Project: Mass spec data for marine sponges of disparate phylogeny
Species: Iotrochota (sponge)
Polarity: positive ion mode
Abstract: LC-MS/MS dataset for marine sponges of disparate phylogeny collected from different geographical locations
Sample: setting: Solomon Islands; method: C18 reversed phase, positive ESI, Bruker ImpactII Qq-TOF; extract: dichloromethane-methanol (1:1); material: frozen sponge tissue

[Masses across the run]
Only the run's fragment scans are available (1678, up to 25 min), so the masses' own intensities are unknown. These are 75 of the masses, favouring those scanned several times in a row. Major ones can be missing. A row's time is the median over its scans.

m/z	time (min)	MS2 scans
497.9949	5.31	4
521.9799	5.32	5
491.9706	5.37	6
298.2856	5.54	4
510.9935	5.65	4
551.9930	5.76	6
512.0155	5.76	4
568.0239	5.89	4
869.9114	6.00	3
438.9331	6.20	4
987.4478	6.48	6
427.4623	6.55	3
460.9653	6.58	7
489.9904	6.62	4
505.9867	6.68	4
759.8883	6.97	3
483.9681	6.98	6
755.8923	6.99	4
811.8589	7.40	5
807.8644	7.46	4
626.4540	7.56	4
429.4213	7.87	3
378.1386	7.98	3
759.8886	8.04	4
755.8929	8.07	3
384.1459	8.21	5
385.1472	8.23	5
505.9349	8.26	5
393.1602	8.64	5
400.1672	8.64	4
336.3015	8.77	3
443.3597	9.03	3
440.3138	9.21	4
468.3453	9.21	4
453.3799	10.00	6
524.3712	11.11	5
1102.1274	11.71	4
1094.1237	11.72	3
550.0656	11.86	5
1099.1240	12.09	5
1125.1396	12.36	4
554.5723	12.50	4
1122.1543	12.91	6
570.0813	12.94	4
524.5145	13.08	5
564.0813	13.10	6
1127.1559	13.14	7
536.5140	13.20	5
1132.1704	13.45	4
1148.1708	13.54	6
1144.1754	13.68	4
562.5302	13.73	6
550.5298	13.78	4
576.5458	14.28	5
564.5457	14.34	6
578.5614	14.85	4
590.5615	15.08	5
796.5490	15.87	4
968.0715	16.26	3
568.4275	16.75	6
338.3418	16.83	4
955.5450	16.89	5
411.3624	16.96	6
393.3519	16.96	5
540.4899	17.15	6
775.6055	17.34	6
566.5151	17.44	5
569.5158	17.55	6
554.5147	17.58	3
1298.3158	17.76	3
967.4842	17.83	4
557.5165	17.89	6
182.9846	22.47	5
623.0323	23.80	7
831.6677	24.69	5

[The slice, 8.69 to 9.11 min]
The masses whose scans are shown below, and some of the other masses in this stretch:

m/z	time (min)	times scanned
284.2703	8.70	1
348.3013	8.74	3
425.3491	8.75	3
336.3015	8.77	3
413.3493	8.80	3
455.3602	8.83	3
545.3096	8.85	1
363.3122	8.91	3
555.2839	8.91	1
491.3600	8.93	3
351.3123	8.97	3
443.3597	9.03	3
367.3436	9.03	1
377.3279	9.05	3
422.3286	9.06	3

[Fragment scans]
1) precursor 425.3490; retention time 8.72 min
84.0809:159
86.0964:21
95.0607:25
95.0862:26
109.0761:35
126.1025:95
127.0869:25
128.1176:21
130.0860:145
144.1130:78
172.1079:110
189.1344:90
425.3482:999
Likely formula C23H44N4O3 ([M+H]+, ion C23H45N4O3+). Estimated probability 0.75. Likely class: Carboxylic acids and derivatives.
Peaks:
m/z 84.0809 C5H10N+
m/z 86.0964 C5H12N+
m/z 95.0607 C5H7N2+
m/z 95.0862 C7H11+
m/z 109.0761 C6H9N2+
m/z 126.1025 C6H12N3+
m/z 127.0869 C6H11N2O+
m/z 128.1176 C6H14N3+
m/z 130.0860 C6H12NO2+
m/z 144.1130 C6H14N3O+
m/z 172.1079 C7H14N3O2+
m/z 189.1344 C7H17N4O2+
m/z 425.3482 precursor

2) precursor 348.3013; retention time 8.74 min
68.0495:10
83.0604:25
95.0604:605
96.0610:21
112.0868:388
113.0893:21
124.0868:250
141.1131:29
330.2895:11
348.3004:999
Likely formula C21H37N3O ([M+H]+, ion C21H38N3O+). Estimated probability 0.96. Likely class: Fatty Acyls.
Peaks:
m/z 83.0604 C4H7N2+
m/z 95.0604 C5H7N2+
m/z 112.0868 C5H10N3+
m/z 124.0868 C6H10N3+
m/z 348.3004 precursor

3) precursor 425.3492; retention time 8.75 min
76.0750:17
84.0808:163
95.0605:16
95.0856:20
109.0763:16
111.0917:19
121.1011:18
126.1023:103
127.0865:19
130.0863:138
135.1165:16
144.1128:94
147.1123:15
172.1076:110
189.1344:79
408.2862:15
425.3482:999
Level 3: related to FA 16:1 amide of arginine, with +CH2 (+14.0157 Da). Formula C23H44N4O3, [M+H]+. Treat the relationship as a lead only.
Peaks:
m/z 84.0808 C5H10N+
m/z 95.0605 C5H7N2+
m/z 95.0856 C7H11+
m/z 109.0763 C6H9N2+
m/z 111.0917 C6H11N2+
m/z 121.1011 C9H13+
m/z 126.1023 C6H12N3+
m/z 127.0865 C6H11N2O+
m/z 130.0863 C6H12NO2+
m/z 135.1165 C10H15+
m/z 144.1128 C6H14N3O+
m/z 147.1123 C6H15N2O2+
m/z 172.1076 C7H14N3O2+
m/z 189.1344 C7H17N4O2+
m/z 425.3482 precursor

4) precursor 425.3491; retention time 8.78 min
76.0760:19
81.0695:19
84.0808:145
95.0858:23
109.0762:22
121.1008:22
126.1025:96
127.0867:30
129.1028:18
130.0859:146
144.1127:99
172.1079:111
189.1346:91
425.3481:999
Likely formula C23H44N4O3 ([M+H]+, ion C23H45N4O3+). Estimated probability 0.76. Likely class: Carboxylic acids and derivatives.
Peaks:
m/z 76.0760 C3H10NO+
m/z 81.0695 C6H9+
m/z 84.0808 C5H10N+
m/z 95.0858 C7H11+
m/z 109.0762 C6H9N2+
m/z 121.1008 C9H13+
m/z 126.1025 C6H12N3+
m/z 127.0867 C6H11N2O+
m/z 129.1028 C6H13N2O+
m/z 130.0859 C6H12NO2+
m/z 144.1127 C6H14N3O+
m/z 172.1079 C7H14N3O2+
m/z 189.1346 C7H17N4O2+
m/z 425.3481 precursor

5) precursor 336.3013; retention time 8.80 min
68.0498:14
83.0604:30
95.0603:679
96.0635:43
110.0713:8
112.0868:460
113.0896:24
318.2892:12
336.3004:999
Likely formula C20H37N3O ([M+H]+, ion C20H38N3O+). Estimated probability 1.00. Likely class: Fatty Acyls.
Peaks:
m/z 83.0604 C4H7N2+
m/z 95.0603 C5H7N2+
m/z 112.0868 C5H10N3+
m/z 336.3004 precursor

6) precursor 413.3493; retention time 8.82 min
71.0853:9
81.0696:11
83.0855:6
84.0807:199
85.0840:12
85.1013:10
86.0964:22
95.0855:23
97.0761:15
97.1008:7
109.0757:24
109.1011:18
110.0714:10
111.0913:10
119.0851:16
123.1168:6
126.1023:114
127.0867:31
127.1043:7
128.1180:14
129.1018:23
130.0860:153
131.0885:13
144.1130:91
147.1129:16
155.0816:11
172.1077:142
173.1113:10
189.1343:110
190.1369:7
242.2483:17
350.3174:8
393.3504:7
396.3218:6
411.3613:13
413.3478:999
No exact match. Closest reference: Arg-C15:0, CCCCCCCCCCCCCCC(=O)NC(CCCNC(=N)N)C(=O)O ([M+H]+ 399.3330), shifted by +14.0157 (+CH2). So [M+H]+ of C22H44N4O3. Probably one more CH2 (methylated form or homolog); the site is not known. The link is tentative.
Peaks:
m/z 71.0853 C5H11+
m/z 81.0696 C6H9+
m/z 83.0855 C6H11+
m/z 84.0807 C5H10N+
m/z 85.1013 C6H13+
m/z 86.0964 C5H12N+
m/z 95.0855 C7H11+
m/z 97.0761 C5H9N2+
m/z 97.1008 C7H13+
m/z 109.0757 C6H9N2+
m/z 109.1011 C8H13+
m/z 111.0913 C6H11N2+
m/z 123.1168 C9H15+
m/z 126.1023 C6H12N3+
m/z 127.0867 C6H11N2O+
m/z 128.1180 C6H14N3+
m/z 129.1018 C6H13N2O+
m/z 130.0860 C6H12NO2+
m/z 144.1130 C6H14N3O+
m/z 172.1077 C7H14N3O2+
m/z 189.1343 C7H17N4O2+
m/z 242.2483 C15H32NO+
m/z 350.3174 C21H40N3O+
m/z 396.3218 C22H42N3O3+
m/z 413.3478 precursor

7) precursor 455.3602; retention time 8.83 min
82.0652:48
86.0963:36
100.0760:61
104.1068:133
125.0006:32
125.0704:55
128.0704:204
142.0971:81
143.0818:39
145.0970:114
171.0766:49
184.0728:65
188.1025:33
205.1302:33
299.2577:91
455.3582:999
By mass alone: 145.0970 C6H13N2O2+, 142.0971 C6H12N3O+, 128.0704 C6H10NO2+, 104.1068 C5H14NO+, 100.0760 C5H10NO+, 86.0963 C5H12N+, 82.0652 C5H8N+. Commonly read as 104.1068 (choline), though other structures fit. Tentative formulas, best first: C24H47N4O4+ 0.12. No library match.

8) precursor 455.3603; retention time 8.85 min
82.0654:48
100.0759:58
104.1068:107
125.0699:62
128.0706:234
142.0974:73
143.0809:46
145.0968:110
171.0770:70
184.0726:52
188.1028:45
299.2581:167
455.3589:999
By mass alone: 145.0968 C6H13N2O2+, 143.0809 C6H11N2O2+, 128.0706 C6H10NO2+, 104.1068 C5H14NO+, 100.0759 C5H10NO+, 82.0654 C5H8N+. Commonly read as 104.1068 (choline), though other structures fit. Tentative formulas, best first: C24H47N4O4+ 0.15. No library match.

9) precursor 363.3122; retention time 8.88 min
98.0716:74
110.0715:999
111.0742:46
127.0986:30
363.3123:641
Ion formula probably C21H39N4O+. Estimated probability 0.55.
Ranked candidates for C21H38N4O [M+H]+:
CCCCCCC=CCCCCCCCC(=O)NCCc1cnc(N)[nH]1 (in silico) 0.12
none of these 0.88
Peaks:
m/z 98.0716 C4H8N3+
m/z 110.0715 C5H8N3+
m/z 363.3123 precursor

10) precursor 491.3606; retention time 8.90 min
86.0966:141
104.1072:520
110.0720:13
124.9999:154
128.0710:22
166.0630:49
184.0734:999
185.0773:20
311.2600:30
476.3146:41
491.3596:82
Likely formula C25H51N2O5P ([M+H]+, ion C25H52N2O5P+). Estimated probability 0.77.
Peaks:
m/z 86.0966 C5H12N+
m/z 104.1072 C5H14NO+
m/z 124.9999 C2H6O4P+
m/z 166.0630 C5H13NO3P+
m/z 184.0734 C5H15NO4P+
m/z 491.3596 precursor

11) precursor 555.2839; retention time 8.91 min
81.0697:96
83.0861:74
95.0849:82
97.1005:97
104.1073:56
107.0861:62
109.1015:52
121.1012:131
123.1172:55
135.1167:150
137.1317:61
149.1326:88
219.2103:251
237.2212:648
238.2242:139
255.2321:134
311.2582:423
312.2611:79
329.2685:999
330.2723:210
Likely formula C25H46O11S ([M+H]+, ion C25H47O11S+). Estimated probability 0.82. Likely class: Glycerolipids.
Peaks:
m/z 81.0697 C6H9+
m/z 83.0861 C6H11+
m/z 95.0849 C7H11+
m/z 97.1005 C7H13+
m/z 107.0861 C8H11+
m/z 109.1015 C8H13+
m/z 121.1012 C9H13+
m/z 123.1172 C9H15+
m/z 135.1167 C10H15+
m/z 137.1317 C10H17+
m/z 149.1326 C11H17+
m/z 219.2103 C16H27+
m/z 237.2212 C16H29O+
m/z 255.2321 C16H31O2+
m/z 311.2582 C19H35O3+
m/z 329.2685 C19H37O4+

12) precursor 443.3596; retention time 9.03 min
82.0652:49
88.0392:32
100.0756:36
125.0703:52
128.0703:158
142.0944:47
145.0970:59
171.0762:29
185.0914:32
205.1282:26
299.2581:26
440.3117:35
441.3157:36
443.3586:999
Tentative formulas, best first: C23H47N4O4+ 0.53. If right, neutral C23H46N4O4, [M+H]+. Assuming C23H47N4O4+: assigned product ions: 299.2581 C18H35O3+, 205.1282 C7H17N4O3+, 185.0914 C8H13N2O3+, 171.0762 C7H11N2O3+, 145.0970 C6H13N2O2+, 128.0703 C6H10NO2+, 125.0703 C6H9N2O+, 100.0756 C5H10NO+, 88.0392 C3H6NO2+, 82.0652 C5H8N+. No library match.

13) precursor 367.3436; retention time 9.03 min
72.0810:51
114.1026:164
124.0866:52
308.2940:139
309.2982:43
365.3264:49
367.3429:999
Ion formula probably C21H43N4O+. Estimated probability 0.56.
Peaks:
m/z 72.0810 C4H10N+
m/z 114.1026 C5H12N3+
m/z 124.0866 C6H10N3+
m/z 308.2940 C20H38NO+
m/z 367.3429 precursor

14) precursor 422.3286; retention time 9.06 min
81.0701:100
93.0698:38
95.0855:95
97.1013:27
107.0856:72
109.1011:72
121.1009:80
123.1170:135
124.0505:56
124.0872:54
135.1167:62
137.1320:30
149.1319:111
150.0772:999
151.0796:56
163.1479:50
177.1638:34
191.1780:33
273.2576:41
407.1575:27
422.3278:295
Likely formula C26H40N5 ([M]+, ion C26H40N5+). Estimated probability 0.96.
Ranked candidates for C26H40N5 [M]+:
CC(=CC[n+]1cn(C)c2ncnc(N)c21)CCC1(C)C(C)CCC2(C)C(C)=CCCC21 0.17
CC(=CCn1c[n+](C)c2ncnc(N)c21)CCC1(C)C2=CCCC(C)(C)C2CCC1C 0.13
CC(=CCn1c[n+](C)c2c(N)ncnc21)CCC1(C)C(C)CCC2(C)C(C)=CCCC21 0.12
agelasine D, C=C1CCC2C(C)(C)CCCC2(C)C1CCC(C)=CCn1c[n+](C)c2ncnc(N)c21 0.07
CC(=CC[N+]1=CN(C)c2nncc(N)c21)CCC1(C)C2=CCCC(C)(C)C2CCC1C 0.07
none of these 0.44
Peaks:
m/z 81.0701 C6H9+
m/z 95.0855 C7H11+
m/z 107.0856 C8H11+
m/z 109.1011 C8H13+
m/z 121.1009 C9H13+
m/z 123.1170 C9H15+
m/z 124.0872 C6H10N3+
m/z 135.1167 C10H15+
m/z 149.1319 C11H17+
m/z 150.0772 C6H8N5+
m/z 163.1479 C12H19+
m/z 273.2576 C20H33+
m/z 422.3278 precursor

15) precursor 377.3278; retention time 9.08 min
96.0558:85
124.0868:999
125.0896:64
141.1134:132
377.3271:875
Likely formula C22H40N4O ([M+H]+, ion C22H41N4O+). Estimated probability 0.98.
Ranked candidates for C22H40N4O [M+H]+:
CCCCCCC=CCCCCCCCC(=O)NCCCc1cnc(N)[nH]1 (in silico) 0.21
none of these 0.79
Peaks:
m/z 96.0558 C4H6N3+
m/z 124.0868 C6H10N3+
m/z 141.1134 C6H13N4+
m/z 377.3271 precursor

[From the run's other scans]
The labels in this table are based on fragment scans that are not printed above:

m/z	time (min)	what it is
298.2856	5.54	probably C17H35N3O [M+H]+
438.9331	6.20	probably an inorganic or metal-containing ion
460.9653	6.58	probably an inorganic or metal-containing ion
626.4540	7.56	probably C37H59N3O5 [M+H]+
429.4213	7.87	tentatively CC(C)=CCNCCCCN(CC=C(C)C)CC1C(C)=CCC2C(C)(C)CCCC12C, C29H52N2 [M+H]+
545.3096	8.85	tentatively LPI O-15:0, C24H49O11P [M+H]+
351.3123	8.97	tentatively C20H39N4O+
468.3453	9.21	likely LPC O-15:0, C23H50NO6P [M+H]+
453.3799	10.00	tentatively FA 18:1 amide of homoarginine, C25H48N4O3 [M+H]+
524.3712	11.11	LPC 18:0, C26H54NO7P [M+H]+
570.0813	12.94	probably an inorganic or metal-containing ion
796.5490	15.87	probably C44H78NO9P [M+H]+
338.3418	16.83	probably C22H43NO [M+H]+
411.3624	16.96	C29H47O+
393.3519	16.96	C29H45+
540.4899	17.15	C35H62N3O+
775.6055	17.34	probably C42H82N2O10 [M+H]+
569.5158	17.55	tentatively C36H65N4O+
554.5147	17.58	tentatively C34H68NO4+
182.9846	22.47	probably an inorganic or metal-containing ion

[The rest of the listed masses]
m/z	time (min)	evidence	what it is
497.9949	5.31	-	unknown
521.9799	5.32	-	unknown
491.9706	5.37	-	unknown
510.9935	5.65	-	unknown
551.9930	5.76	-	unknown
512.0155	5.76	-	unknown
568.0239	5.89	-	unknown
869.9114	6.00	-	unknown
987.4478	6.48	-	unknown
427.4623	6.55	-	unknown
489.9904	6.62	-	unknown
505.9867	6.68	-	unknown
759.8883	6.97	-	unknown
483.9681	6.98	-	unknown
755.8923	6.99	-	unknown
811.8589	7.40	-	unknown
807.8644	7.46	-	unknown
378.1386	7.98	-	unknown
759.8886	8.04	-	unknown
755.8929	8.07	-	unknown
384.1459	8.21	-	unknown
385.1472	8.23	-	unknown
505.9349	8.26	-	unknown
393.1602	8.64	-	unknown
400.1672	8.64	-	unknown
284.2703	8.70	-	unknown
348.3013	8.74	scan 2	probably C21H37N3O [M+H]+
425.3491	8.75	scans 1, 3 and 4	probably C23H44N4O3 [M+H]+
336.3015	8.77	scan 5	probably C20H37N3O [M+H]+
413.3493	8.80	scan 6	probably C22H44N4O3 [M+H]+
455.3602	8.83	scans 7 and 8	unknown
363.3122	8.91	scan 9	tentatively C21H39N4O+
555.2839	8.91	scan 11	probably C25H46O11S [M+H]+
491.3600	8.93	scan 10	probably C25H51N2O5P [M+H]+
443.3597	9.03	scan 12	unknown
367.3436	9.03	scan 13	tentatively C21H43N4O+
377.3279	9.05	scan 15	probably C22H40N4O [M+H]+
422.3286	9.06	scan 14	probably C26H40N5 [M]+
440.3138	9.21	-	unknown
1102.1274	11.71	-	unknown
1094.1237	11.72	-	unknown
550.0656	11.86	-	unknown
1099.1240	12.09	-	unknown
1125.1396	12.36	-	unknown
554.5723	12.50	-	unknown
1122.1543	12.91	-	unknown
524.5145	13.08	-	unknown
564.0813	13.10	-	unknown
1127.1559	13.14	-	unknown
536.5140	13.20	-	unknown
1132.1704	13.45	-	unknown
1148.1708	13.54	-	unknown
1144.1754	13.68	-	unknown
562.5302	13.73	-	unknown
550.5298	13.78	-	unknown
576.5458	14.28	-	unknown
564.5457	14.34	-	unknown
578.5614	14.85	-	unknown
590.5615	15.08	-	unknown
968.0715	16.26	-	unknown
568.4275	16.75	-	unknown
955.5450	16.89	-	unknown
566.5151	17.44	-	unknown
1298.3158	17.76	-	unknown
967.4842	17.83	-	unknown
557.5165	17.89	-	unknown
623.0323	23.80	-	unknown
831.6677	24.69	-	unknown